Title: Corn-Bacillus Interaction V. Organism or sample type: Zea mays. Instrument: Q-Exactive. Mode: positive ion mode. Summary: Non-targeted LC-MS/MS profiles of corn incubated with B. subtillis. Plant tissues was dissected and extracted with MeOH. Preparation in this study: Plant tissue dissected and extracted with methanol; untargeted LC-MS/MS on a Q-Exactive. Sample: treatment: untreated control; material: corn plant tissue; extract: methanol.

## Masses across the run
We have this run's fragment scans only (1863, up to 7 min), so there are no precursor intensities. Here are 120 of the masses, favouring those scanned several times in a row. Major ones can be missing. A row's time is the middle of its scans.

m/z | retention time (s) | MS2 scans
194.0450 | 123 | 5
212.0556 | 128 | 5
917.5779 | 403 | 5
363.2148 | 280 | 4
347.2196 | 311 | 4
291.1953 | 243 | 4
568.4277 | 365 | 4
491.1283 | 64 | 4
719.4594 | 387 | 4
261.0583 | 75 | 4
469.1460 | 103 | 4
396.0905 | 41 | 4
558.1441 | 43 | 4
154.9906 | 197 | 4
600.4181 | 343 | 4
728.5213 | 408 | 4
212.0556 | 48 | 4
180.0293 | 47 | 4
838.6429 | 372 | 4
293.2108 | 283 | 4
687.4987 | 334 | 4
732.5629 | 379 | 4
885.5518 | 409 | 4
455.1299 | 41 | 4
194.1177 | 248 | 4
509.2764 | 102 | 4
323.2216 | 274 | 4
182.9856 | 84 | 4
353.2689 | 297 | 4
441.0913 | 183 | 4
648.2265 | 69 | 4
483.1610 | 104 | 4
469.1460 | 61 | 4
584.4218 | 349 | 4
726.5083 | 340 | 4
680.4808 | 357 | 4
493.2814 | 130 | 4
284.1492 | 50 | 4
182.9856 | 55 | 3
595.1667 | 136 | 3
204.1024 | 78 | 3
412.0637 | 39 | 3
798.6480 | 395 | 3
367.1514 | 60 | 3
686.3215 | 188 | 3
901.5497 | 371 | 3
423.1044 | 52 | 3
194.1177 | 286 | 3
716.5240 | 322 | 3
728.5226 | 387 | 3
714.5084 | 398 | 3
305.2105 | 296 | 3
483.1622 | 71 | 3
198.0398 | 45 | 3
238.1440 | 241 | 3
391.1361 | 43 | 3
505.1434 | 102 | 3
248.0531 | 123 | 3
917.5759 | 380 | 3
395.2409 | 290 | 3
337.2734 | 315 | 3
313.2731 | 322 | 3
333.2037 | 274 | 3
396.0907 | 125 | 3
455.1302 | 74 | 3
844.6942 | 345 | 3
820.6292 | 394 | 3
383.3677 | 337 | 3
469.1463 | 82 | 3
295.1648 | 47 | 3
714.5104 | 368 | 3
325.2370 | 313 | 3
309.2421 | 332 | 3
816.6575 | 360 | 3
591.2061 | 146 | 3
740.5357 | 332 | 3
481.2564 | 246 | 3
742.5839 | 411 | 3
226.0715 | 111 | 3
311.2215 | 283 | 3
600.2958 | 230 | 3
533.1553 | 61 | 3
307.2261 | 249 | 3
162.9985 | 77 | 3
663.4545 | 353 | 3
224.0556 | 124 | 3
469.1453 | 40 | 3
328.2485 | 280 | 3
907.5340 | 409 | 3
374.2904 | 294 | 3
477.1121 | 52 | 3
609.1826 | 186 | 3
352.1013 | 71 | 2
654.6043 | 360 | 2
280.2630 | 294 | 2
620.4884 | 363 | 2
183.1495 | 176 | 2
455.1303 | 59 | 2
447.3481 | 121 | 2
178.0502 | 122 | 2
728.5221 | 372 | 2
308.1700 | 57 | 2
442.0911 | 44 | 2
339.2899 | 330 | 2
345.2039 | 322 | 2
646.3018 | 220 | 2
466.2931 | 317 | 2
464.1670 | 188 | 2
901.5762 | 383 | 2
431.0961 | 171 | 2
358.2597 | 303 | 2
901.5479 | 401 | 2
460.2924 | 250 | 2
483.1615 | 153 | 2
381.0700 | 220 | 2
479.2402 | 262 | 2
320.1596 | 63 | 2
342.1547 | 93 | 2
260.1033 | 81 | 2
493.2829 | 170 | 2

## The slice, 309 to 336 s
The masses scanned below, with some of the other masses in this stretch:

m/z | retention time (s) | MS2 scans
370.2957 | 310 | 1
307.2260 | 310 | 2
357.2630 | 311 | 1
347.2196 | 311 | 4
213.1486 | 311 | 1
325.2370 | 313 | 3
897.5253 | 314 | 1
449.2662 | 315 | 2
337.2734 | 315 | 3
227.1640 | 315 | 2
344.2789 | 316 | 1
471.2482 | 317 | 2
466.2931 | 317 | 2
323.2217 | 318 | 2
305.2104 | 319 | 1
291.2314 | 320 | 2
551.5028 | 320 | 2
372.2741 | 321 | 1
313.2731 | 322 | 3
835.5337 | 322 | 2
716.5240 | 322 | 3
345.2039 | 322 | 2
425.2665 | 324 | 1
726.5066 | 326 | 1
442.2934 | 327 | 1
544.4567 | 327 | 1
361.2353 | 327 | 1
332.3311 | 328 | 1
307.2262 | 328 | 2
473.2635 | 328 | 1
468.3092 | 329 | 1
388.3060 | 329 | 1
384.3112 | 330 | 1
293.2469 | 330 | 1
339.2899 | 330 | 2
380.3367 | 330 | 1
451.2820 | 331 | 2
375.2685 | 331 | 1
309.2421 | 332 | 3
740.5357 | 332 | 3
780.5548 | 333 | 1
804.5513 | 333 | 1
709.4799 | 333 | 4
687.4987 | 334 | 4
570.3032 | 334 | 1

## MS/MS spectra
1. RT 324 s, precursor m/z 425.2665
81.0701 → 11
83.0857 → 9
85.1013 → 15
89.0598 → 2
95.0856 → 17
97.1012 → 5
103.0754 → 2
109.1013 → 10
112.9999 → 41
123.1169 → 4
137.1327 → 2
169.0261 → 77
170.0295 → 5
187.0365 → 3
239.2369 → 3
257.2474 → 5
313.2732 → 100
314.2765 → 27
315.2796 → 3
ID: Tentatively CCCCCCCCCCCCCCCC(=O)OCC(O)COP(=O)(O)OC or a related isomer (C20H41O7P, [M+H]+). Class: Glycerophospholipids.
Annotated peaks:
  m/z 313.2732 C19H37O3+
  m/z 257.2474 C16H33O2+
  m/z 169.0261 C4H10O5P+
  m/z 123.1169 C9H15+
  m/z 112.9999 CH6O4P+
  m/z 109.1013 C8H13+
  m/z 97.1012 C7H13+
  m/z 95.0856 C7H11+
  m/z 85.1013 C6H13+
  m/z 83.0857 C6H11+
  m/z 81.0701 C6H9+

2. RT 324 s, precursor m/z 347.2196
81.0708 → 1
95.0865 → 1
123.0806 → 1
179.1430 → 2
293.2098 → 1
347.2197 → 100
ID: Ion C19H32NaO4+, likely [M+Na]+ of C19H32O4; structure open. Another ion of the same compound would help confirm this.
Annotated peaks:
  m/z 347.2197 C19H32NaO4+ precursor
  m/z 179.1430 C12H19O+
  m/z 123.0806 C8H11O+
  m/z 95.0865 C7H11+
  m/z 81.0708 C6H9+

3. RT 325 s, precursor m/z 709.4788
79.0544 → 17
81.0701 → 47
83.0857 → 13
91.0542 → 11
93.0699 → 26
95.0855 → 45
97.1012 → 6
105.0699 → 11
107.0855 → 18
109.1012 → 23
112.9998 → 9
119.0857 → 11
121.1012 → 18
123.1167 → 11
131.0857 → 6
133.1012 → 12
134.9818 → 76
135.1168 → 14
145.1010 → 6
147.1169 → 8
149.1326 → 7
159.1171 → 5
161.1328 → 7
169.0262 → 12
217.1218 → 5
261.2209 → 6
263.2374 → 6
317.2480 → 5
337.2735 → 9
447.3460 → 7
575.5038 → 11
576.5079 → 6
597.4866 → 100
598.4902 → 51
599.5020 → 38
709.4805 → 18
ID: Composition C38H71NaO8P+; not identified further. Class: Glycerophospholipids.
Annotated peaks:
  m/z 709.4805 C38H71NaO8P+ precursor
  m/z 599.5020 C37H68NaO4+
  m/z 337.2735 C21H37O3+
  m/z 317.2480 C21H33O2+
  m/z 263.2374 C18H31O+
  m/z 261.2209 C18H29O+
  m/z 217.1218 C14H17O2+
  m/z 161.1328 C12H17+
  m/z 159.1171 C12H15+
  m/z 149.1326 C11H17+
  m/z 147.1169 C11H15+
  m/z 145.1010 C11H13+
  m/z 135.1168 C10H15+
  m/z 134.9818 CH5NaO4P+
  m/z 133.1012 C10H13+
  m/z 131.0857 C10H11+
  m/z 123.1167 C9H15+
  m/z 121.1012 C9H13+
  m/z 119.0857 C9H11+
  m/z 109.1012 C8H13+
  m/z 107.0855 C8H11+
  m/z 105.0699 C8H9+
  m/z 97.1012 C7H13+
  m/z 95.0855 C7H11+
  m/z 93.0699 C7H9+
  m/z 91.0542 C7H7+
  m/z 83.0857 C6H11+
  m/z 81.0701 C6H9+
  m/z 79.0544 C6H7+

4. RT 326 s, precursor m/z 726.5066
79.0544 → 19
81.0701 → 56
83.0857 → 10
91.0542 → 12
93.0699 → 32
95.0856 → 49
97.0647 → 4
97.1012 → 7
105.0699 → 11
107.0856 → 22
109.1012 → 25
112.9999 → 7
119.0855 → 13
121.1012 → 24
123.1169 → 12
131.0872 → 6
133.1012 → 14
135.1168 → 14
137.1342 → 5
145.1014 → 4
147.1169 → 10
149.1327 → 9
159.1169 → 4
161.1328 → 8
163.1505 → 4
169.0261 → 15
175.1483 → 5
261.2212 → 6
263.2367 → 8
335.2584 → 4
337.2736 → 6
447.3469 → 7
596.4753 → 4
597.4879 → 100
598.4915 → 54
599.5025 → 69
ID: Ion formula probably C38H74NNaO8P+. Another ion of the same compound would help confirm this.
Annotated peaks:
  m/z 599.5025 C37H68NaO4+
  m/z 598.4915 C33H70NNaO4P+
  m/z 337.2736 C21H37O3+
  m/z 263.2367 C18H31O+
  m/z 261.2212 C18H29O+
  m/z 175.1483 C13H19+
  m/z 161.1328 C12H17+
  m/z 159.1169 C12H15+
  m/z 149.1327 C11H17+
  m/z 147.1169 C11H15+
  m/z 135.1168 C10H15+
  m/z 133.1012 C10H13+
  m/z 123.1169 C9H15+
  m/z 121.1012 C9H13+
  m/z 119.0855 C9H11+
  m/z 109.1012 C8H13+
  m/z 107.0856 C8H11+
  m/z 105.0699 C8H9+
  m/z 97.1012 C7H13+
  m/z 95.0856 C7H11+
  m/z 93.0699 C7H9+
  m/z 91.0542 C7H7+
  m/z 83.0857 C6H11+
  m/z 81.0701 C6H9+
  m/z 79.0544 C6H7+

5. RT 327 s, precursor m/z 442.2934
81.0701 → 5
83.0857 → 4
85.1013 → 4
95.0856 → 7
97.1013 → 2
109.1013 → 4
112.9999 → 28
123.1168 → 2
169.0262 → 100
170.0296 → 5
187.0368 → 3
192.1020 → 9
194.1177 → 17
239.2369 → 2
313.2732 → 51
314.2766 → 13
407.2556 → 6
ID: Elutes with scan 1, and together they fit one molecule, C20H41O7P, as [M+H]+ there and [M+NH4]+ here. Tentatively CCCCCCCCCCCCCCCC(=O)OCC(O)COP(=O)(O)OC or a related isomer (C20H41O7P, [M+NH4]+). Class: Glycerophospholipids.
Annotated peaks:
  m/z 407.2556 C20H40O6P+ (H2O + NH3 lost)
  m/z 313.2732 C19H37O3+
  m/z 194.1177 C11H16NO2+
  m/z 192.1020 C11H14NO2+
  m/z 169.0262 C4H10O5P+
  m/z 112.9999 CH6O4P+
  m/z 109.1013 C8H13+
  m/z 95.0856 C7H11+
  m/z 85.1013 C6H13+
  m/z 81.0701 C6H9+

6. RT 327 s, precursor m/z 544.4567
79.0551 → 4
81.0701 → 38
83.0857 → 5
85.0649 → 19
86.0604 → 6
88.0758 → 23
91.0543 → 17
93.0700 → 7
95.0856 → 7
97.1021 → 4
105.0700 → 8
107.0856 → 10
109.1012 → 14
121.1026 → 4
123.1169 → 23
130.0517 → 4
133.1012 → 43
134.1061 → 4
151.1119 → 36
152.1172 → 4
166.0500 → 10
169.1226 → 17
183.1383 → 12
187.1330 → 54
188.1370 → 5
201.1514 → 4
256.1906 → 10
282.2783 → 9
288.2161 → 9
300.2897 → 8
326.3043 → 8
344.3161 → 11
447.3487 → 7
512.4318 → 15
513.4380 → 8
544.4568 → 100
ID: Ion formula probably C31H62NO6+.
Annotated peaks:
  m/z 544.4568 C31H62NO6+ precursor
  m/z 512.4318 C30H58NO5+ (CH4O lost)
  m/z 344.3161 C20H42NO3+
  m/z 326.3043 C20H40NO2+
  m/z 300.2897 C18H38NO2+
  m/z 288.2161 C15H30NO4+
  m/z 282.2783 C18H36NO+
  m/z 256.1906 C14H26NO3+
  m/z 187.1330 C10H19O3+
  m/z 183.1383 C11H19O2+
  m/z 169.1226 C10H17O2+
  m/z 166.0500 C8H8NO3+
  m/z 151.1119 C10H15O+
  m/z 133.1012 C10H13+
  m/z 123.1169 C9H15+
  m/z 109.1012 C8H13+
  m/z 107.0856 C8H11+
  m/z 105.0700 C8H9+
  m/z 97.1021 C7H13+
  m/z 95.0856 C7H11+
  m/z 93.0700 C7H9+
  m/z 91.0543 C7H7+
  m/z 88.0758 C4H10NO+
  m/z 86.0604 C4H8NO+
  m/z 85.0649 C5H9O+
  m/z 83.0857 C6H11+
  m/z 81.0701 C6H9+
  m/z 79.0551 C6H7+

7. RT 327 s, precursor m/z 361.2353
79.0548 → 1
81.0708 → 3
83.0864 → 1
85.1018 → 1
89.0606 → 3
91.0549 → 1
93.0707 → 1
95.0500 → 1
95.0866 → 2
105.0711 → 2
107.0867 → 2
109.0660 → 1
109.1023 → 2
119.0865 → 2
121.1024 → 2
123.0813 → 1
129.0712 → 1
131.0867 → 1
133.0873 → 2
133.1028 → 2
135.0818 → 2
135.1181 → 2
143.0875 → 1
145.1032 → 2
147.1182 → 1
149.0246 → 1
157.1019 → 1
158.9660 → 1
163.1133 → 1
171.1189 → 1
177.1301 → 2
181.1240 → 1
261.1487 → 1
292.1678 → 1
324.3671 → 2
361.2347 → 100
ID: Ion formula probably C20H34NaO4+.

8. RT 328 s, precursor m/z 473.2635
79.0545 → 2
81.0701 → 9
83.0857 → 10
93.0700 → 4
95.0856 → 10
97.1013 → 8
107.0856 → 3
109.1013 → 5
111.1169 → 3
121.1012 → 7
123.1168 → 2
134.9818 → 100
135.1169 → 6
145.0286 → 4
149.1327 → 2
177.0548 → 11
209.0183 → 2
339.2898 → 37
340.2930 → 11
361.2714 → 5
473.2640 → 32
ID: Tentatively CCCCCCCCC=CCCCCCCCC(=O)OCC(O)COP(=O)(O)OC or a related isomer (C22H43O7P, [M+Na]+).
Annotated peaks:
  m/z 473.2640 C22H43NaO7P+ precursor
  m/z 361.2714 C21H38NaO3+
  m/z 339.2898 C21H39O3+
  m/z 177.0548 C10H9O3+
  m/z 145.0286 C9H5O2+
  m/z 135.1169 C10H15+
  m/z 134.9818 CH5NaO4P+
  m/z 121.1012 C9H13+
  m/z 109.1013 C8H13+
  m/z 97.1013 C7H13+
  m/z 95.0856 C7H11+
  m/z 83.0857 C6H11+
  m/z 81.0701 C6H9+
Ranked candidates for C22H43O7P [M+Na]+:
  36% CCCCCCCCC=CCCCCCCCC(=O)OCC(O)COP(=O)(O)OC
  16% CCCCCCCCC=CCCCCCCCC(=O)OC(CO)COP(=O)(O)OC
  48% not listed

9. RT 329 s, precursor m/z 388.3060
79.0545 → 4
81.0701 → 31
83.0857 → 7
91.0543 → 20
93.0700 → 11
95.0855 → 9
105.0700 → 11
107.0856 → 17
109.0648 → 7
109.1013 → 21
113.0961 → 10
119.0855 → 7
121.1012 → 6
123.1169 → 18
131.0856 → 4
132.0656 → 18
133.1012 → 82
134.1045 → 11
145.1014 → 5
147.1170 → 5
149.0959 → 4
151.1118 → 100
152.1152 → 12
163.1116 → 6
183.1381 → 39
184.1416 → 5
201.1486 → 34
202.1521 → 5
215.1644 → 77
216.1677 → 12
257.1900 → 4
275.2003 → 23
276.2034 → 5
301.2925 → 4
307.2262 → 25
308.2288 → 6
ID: Ion C21H42NO5+, likely [M+NH4]+ of C21H38O5; structure open.
Annotated peaks:
  m/z 307.2262 C19H31O3+
  m/z 275.2003 C18H27O2+
  m/z 257.1900 C18H25O+
  m/z 215.1644 C12H23O3+
  m/z 201.1486 C11H21O3+
  m/z 183.1381 C11H19O2+
  m/z 163.1116 C11H15O+
  m/z 151.1118 C10H15O+
  m/z 147.1170 C11H15+
  m/z 145.1014 C11H13+
  m/z 133.1012 C10H13+
  m/z 123.1169 C9H15+
  m/z 121.1012 C9H13+
  m/z 119.0855 C9H11+
  m/z 113.0961 C7H13O+
  m/z 109.1013 C8H13+
  m/z 109.0648 C7H9O+
  m/z 107.0856 C8H11+
  m/z 105.0700 C8H9+
  m/z 95.0855 C7H11+
  m/z 93.0700 C7H9+
  m/z 91.0543 C7H7+
  m/z 83.0857 C6H11+
  m/z 81.0701 C6H9+
  m/z 79.0545 C6H7+

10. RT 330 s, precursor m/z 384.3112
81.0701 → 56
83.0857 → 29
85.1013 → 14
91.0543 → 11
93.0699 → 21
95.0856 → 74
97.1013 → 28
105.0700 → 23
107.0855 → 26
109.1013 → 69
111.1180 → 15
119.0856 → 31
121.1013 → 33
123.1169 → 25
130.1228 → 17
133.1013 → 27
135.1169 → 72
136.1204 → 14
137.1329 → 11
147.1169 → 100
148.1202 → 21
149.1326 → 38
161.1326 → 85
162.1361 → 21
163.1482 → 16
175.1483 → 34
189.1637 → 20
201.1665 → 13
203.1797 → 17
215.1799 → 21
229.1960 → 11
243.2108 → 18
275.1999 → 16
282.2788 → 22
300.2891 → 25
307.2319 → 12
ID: Ion formula probably C22H42NO4+.
Annotated peaks:
  m/z 300.2891 C18H38NO2+ (C4H4O2 lost)
  m/z 282.2788 C18H36NO+
  m/z 203.1797 C15H23+
  m/z 189.1637 C14H21+
  m/z 175.1483 C13H19+
  m/z 163.1482 C12H19+
  m/z 161.1326 C12H17+
  m/z 149.1326 C11H17+
  m/z 147.1169 C11H15+
  m/z 137.1329 C10H17+
  m/z 135.1169 C10H15+
  m/z 133.1013 C10H13+
  m/z 123.1169 C9H15+
  m/z 121.1013 C9H13+
  m/z 119.0856 C9H11+
  m/z 109.1013 C8H13+
  m/z 107.0855 C8H11+
  m/z 105.0700 C8H9+
  m/z 97.1013 C7H13+
  m/z 95.0856 C7H11+
  m/z 93.0699 C7H9+
  m/z 91.0543 C7H7+
  m/z 85.1013 C6H13+
  m/z 83.0857 C6H11+
  m/z 81.0701 C6H9+

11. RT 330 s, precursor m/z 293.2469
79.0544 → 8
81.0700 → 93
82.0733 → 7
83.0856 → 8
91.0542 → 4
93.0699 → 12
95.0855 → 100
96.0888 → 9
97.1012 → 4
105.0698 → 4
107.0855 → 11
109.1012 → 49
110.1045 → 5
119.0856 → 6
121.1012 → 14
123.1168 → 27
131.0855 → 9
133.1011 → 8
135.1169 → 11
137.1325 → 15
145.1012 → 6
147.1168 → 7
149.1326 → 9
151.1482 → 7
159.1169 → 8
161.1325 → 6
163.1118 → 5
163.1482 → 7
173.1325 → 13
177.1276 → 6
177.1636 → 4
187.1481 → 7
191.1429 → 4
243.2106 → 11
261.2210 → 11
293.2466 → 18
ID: Tentatively the lipid FA 18:3 methyl ester (C19H32O2, [M+H]+).
Annotated peaks:
  m/z 293.2466 C19H33O2+ precursor
  m/z 261.2210 C18H29O+ (CH4O lost)
  m/z 243.2106 C18H27+
  m/z 191.1429 C13H19O+
  m/z 177.1636 C13H21+
  m/z 177.1276 C12H17O+
  m/z 163.1482 C12H19+
  m/z 163.1118 C11H15O+
  m/z 161.1325 C12H17+
  m/z 159.1169 C12H15+
  m/z 151.1482 C11H19+
  m/z 149.1326 C11H17+
  m/z 147.1168 C11H15+
  m/z 145.1012 C11H13+
  m/z 137.1325 C10H17+
  m/z 135.1169 C10H15+
  m/z 133.1011 C10H13+
  m/z 131.0855 C10H11+
  m/z 123.1168 C9H15+
  m/z 121.1012 C9H13+
  m/z 119.0856 C9H11+
  m/z 109.1012 C8H13+
  m/z 107.0855 C8H11+
  m/z 105.0698 C8H9+
  m/z 97.1012 C7H13+
  m/z 95.0855 C7H11+
  m/z 93.0699 C7H9+
  m/z 91.0542 C7H7+
  m/z 83.0856 C6H11+
  m/z 81.0700 C6H9+
  m/z 79.0544 C6H7+

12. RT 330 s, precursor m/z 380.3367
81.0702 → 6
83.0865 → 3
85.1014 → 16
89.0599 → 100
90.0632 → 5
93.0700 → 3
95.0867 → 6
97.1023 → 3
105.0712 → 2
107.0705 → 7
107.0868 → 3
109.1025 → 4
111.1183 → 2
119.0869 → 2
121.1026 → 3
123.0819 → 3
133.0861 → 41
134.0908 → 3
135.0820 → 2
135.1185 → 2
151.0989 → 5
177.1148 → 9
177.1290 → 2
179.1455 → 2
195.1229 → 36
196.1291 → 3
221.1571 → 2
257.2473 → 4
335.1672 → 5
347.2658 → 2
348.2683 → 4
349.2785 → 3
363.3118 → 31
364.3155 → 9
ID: Likely 3,6,9,12-Tetraoxatetracosan-1-ol, CCCCCCCCCCCCOCCOCCOCCOCCO or a close isomer (C20H42O5, [M+NH4]+). Class: Organooxygen compounds.
Annotated peaks:
  m/z 363.3118 C20H43O5+ (NH3 lost)
  m/z 195.1229 C8H19O5+
  m/z 107.0705 C4H11O3+
  m/z 85.1014 C6H13+
  m/z 81.0702 C6H9+

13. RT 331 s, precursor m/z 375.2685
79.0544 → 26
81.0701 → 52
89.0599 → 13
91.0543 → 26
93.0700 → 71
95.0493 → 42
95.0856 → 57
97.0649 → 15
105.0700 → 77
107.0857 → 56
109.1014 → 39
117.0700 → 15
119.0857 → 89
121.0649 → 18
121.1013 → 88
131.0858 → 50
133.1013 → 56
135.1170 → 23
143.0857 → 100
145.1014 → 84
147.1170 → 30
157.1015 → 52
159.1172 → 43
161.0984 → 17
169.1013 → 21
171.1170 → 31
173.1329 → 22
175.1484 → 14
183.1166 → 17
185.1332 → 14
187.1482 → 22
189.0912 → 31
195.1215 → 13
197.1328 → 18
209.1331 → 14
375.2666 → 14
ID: Ion formula probably C27H35O+.
Annotated peaks:
  m/z 375.2666 C27H35O+ precursor
  m/z 209.1331 C16H17+
  m/z 197.1328 C15H17+
  m/z 187.1482 C14H19+
  m/z 185.1332 C14H17+
  m/z 183.1166 C14H15+
  m/z 175.1484 C13H19+
  m/z 173.1329 C13H17+
  m/z 171.1170 C13H15+
  m/z 169.1013 C13H13+
  m/z 159.1172 C12H15+
  m/z 157.1015 C12H13+
  m/z 147.1170 C11H15+
  m/z 145.1014 C11H13+
  m/z 143.0857 C11H11+
  m/z 135.1170 C10H15+
  m/z 133.1013 C10H13+
  m/z 131.0858 C10H11+
  m/z 121.1013 C9H13+
  m/z 121.0649 C8H9O+
  m/z 119.0857 C9H11+
  m/z 117.0700 C9H9+
  m/z 109.1014 C8H13+
  m/z 107.0857 C8H11+
  m/z 105.0700 C8H9+
  m/z 97.0649 C6H9O+
  m/z 95.0856 C7H11+
  m/z 95.0493 C6H7O+
  m/z 93.0700 C7H9+
  m/z 91.0543 C7H7+
  m/z 81.0701 C6H9+
  m/z 79.0544 C6H7+
Ranked candidates:
  13% 3-hydroxy-10'-apo-alpha-carotenal, CC(C=CC=O)=CC=CC=C(C)C=CC=C(C)C=CC1C(C)=CC(O)CC1(C)C as [M+H-H2O]+
  9% CC(C=CC=O)=CC=CC=C(C)C=CC=C(C)C=CC1C(C)=CC=CC1(C)C as [M+H]+ (in silico)
  78% not listed

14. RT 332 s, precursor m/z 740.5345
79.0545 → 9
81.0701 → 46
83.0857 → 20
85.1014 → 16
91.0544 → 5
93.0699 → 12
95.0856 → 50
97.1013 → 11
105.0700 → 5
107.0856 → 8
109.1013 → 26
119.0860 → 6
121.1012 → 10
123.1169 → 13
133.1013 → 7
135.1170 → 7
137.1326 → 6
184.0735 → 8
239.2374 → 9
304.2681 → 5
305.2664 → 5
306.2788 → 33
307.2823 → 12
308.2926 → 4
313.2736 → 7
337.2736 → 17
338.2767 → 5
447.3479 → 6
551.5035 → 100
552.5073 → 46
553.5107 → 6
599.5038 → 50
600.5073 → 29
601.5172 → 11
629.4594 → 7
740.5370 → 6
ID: Low-mass fragments fit 137.1326 C10H17+, 135.1170 C10H15+, 133.1013 C10H13+, 123.1169 C9H15+, 121.1012 C9H13+, 119.0860 C9H11+, 109.1013 C8H13+, 107.0856 C8H11+, 97.1013 C7H13+, 95.0856 C7H11+, 93.0699 C7H9+, 85.1014 C6H13+, 83.0857 C6H11+, 81.0701 C6H9+, 79.0545 C6H7+.

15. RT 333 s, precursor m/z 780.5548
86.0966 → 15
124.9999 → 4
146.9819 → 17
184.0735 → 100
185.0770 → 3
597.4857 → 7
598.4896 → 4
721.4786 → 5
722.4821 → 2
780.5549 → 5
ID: Ion formula probably C42H80NNaO8P+.
Annotated peaks:
  m/z 780.5549 C42H80NNaO8P+ precursor
  m/z 721.4786 C39H71NaO8P+ (C3H9N lost)
  m/z 146.9819 C2H5NaO4P+
  m/z 86.0966 C5H12N+

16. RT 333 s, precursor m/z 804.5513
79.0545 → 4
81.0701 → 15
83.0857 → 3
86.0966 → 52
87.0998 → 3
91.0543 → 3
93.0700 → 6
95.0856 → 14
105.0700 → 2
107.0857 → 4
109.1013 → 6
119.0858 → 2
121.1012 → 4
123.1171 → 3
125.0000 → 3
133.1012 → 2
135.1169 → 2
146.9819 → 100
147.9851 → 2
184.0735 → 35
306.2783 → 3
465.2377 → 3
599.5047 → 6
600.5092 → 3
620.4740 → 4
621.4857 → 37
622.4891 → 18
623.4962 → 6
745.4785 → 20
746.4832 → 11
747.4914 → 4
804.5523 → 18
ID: Ion C44H80NNaO8P+, likely [M+Na]+ of C44H80NO8P; structure open. Class: Glycerophospholipids.
Annotated peaks:
  m/z 804.5523 C44H80NNaO8P+ precursor
  m/z 746.4832 C41H72NaO8P+•
  m/z 745.4785 C41H71NaO8P+ (C3H9N lost)
  m/z 599.5047 C39H67O4+
  m/z 146.9819 C2H5NaO4P+
  m/z 109.1013 C8H13+
  m/z 95.0856 C7H11+
  m/z 93.0700 C7H9+
  m/z 86.0966 C5H12N+
  m/z 81.0701 C6H9+

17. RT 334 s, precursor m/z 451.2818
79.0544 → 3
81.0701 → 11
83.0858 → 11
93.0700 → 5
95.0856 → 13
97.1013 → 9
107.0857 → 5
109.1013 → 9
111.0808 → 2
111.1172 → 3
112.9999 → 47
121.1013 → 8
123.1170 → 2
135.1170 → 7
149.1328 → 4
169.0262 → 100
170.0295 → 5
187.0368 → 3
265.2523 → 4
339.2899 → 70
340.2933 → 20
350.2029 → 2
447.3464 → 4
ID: Appears at about the same time as scan 8, and together they fit one molecule, C22H43O7P, as [M+Na]+ there and [M+H]+ here. Tentatively CCCCCCCCC=CCCCCCCCC(=O)OCC(O)COP(=O)(O)OC or a related isomer (C22H43O7P, [M+H]+). Class: Glycerophospholipids.
Annotated peaks:
  m/z 339.2899 C21H39O3+
  m/z 169.0262 C4H10O5P+
  m/z 135.1170 C10H15+
  m/z 121.1013 C9H13+
  m/z 112.9999 CH6O4P+
  m/z 109.1013 C8H13+
  m/z 107.0857 C8H11+
  m/z 97.1013 C7H13+
  m/z 95.0856 C7H11+
  m/z 93.0700 C7H9+
  m/z 83.0858 C6H11+
  m/z 81.0701 C6H9+

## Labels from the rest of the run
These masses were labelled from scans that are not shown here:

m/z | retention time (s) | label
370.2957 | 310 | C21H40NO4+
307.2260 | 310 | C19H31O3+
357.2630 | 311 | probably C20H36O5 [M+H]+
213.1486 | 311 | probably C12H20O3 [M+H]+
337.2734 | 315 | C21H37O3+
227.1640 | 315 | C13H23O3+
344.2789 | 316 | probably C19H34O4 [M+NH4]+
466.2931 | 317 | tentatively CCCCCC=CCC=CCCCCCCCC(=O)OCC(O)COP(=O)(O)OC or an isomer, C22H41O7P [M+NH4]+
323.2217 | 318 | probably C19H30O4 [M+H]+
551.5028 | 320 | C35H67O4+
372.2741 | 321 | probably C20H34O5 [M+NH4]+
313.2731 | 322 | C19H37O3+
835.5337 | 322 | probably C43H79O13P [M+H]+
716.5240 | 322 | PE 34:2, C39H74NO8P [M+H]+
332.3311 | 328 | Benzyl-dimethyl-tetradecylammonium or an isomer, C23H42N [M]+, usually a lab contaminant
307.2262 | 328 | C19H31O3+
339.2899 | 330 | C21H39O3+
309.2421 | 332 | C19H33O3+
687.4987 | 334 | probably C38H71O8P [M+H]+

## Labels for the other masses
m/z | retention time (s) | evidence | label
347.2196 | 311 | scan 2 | probably C19H32O4 [M+Na]+
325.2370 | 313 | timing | probably [M+H]+ of the molecule that gives 347.2196 (C19H32O4)
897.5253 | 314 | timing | probably [2M+H]+ of the molecule that gives 466.2931 (tentatively CCCCCC=CCC=CCCCCCCCC(=O)OCC(O)COP(=O)(O)OC or an isomer)
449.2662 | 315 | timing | probably [M+H]+ of the molecule that gives 466.2931 (tentatively CCCCCC=CCC=CCCCCCCCC(=O)OCC(O)COP(=O)(O)OC or an isomer)
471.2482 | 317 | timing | probably [M+Na]+ of the molecule that gives 466.2931 (tentatively CCCCCC=CCC=CCCCCCCCC(=O)OCC(O)COP(=O)(O)OC or an isomer)
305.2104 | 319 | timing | probably [M+H-H2O]+ of the molecule that gives 323.2217 (C19H30O4)
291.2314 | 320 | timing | probably [M+H-2H2O]+ of the molecule that gives 344.2789 (C19H34O4)
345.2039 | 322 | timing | probably [M+Na]+ of the molecule that gives 323.2217 (C19H30O4)
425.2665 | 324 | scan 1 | tentatively CCCCCCCCCCCCCCCC(=O)OCC(O)COP(=O)(O)OC or an isomer, C20H41O7P [M+H]+
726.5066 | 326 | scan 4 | tentatively C38H74NNaO8P+
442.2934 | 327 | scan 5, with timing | probably [M+NH4]+ of the molecule that gives 425.2665 (tentatively CCCCCCCCCCCCCCCC(=O)OCC(O)COP(=O)(O)OC or an isomer)
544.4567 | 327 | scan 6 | tentatively C31H62NO6+
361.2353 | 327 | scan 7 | tentatively C20H34NaO4+
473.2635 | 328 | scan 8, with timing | probably [M+Na]+ of the molecule that gives 451.2820 (tentatively CCCCCCCCC=CCCCCCCCC(=O)OCC(O)COP(=O)(O)OC or an isomer)
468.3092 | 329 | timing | probably [M+NH4]+ of the molecule that gives 451.2820 (tentatively CCCCCCCCC=CCCCCCCCC(=O)OCC(O)COP(=O)(O)OC or an isomer)
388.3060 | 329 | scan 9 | probably C21H38O5 [M+NH4]+
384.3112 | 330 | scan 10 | tentatively C22H42NO4+
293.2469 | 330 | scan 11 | tentatively FA 18:3 methyl ester, C19H32O2 [M+H]+
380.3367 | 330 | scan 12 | likely 3,6,9,12-Tetraoxatetracosan-1-ol or an isomer, C20H42O5 [M+NH4]+, usually a lab contaminant
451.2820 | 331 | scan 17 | tentatively CCCCCCCCC=CCCCCCCCC(=O)OCC(O)COP(=O)(O)OC or an isomer, C22H43O7P [M+H]+
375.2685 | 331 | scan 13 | tentatively C27H35O+
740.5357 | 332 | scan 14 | no label
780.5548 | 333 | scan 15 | tentatively C42H80NNaO8P+
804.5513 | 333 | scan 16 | probably C44H80NO8P [M+Na]+
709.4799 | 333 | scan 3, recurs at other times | C38H71NaO8P+ (perhaps background, or a peak's tail)
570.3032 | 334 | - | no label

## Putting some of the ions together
- At 311 s, 2 masses probably come from one molecule, C19H32O4: 347.2196 [M+Na]+ and 325.2370 [M+H]+.
- At 316 s, 2 masses probably come from one molecule, C19H34O4: 344.2789 [M+NH4]+ and 291.2314 [M+H-2H2O]+.
- At 317 s, 4 masses probably come from one molecule, tentatively CCCCCC=CCC=CCCCCCCCC(=O)OCC(O)COP(=O)(O)OC or an isomer (C22H41O7P): 466.2931 [M+NH4]+, 449.2662 [M+H]+, 471.2482 [M+Na]+ and 897.5253 [2M+H]+.
- At 318 s, 3 masses probably come from one molecule, C19H30O4: 323.2217 [M+H]+, 345.2039 [M+Na]+ and 305.2104 [M+H-H2O]+.
- At 324 s, 2 masses probably come from one molecule, tentatively CCCCCCCCCCCCCCCC(=O)OCC(O)COP(=O)(O)OC or an isomer (C20H41O7P): 425.2665 [M+H]+ and 442.2934 [M+NH4]+.
- At 331 s, 3 masses probably come from one molecule, tentatively CCCCCCCCC=CCCCCCCCC(=O)OCC(O)COP(=O)(O)OC or an isomer (C22H43O7P): 451.2820 [M+H]+, 473.2635 [M+Na]+ and 468.3092 [M+NH4]+.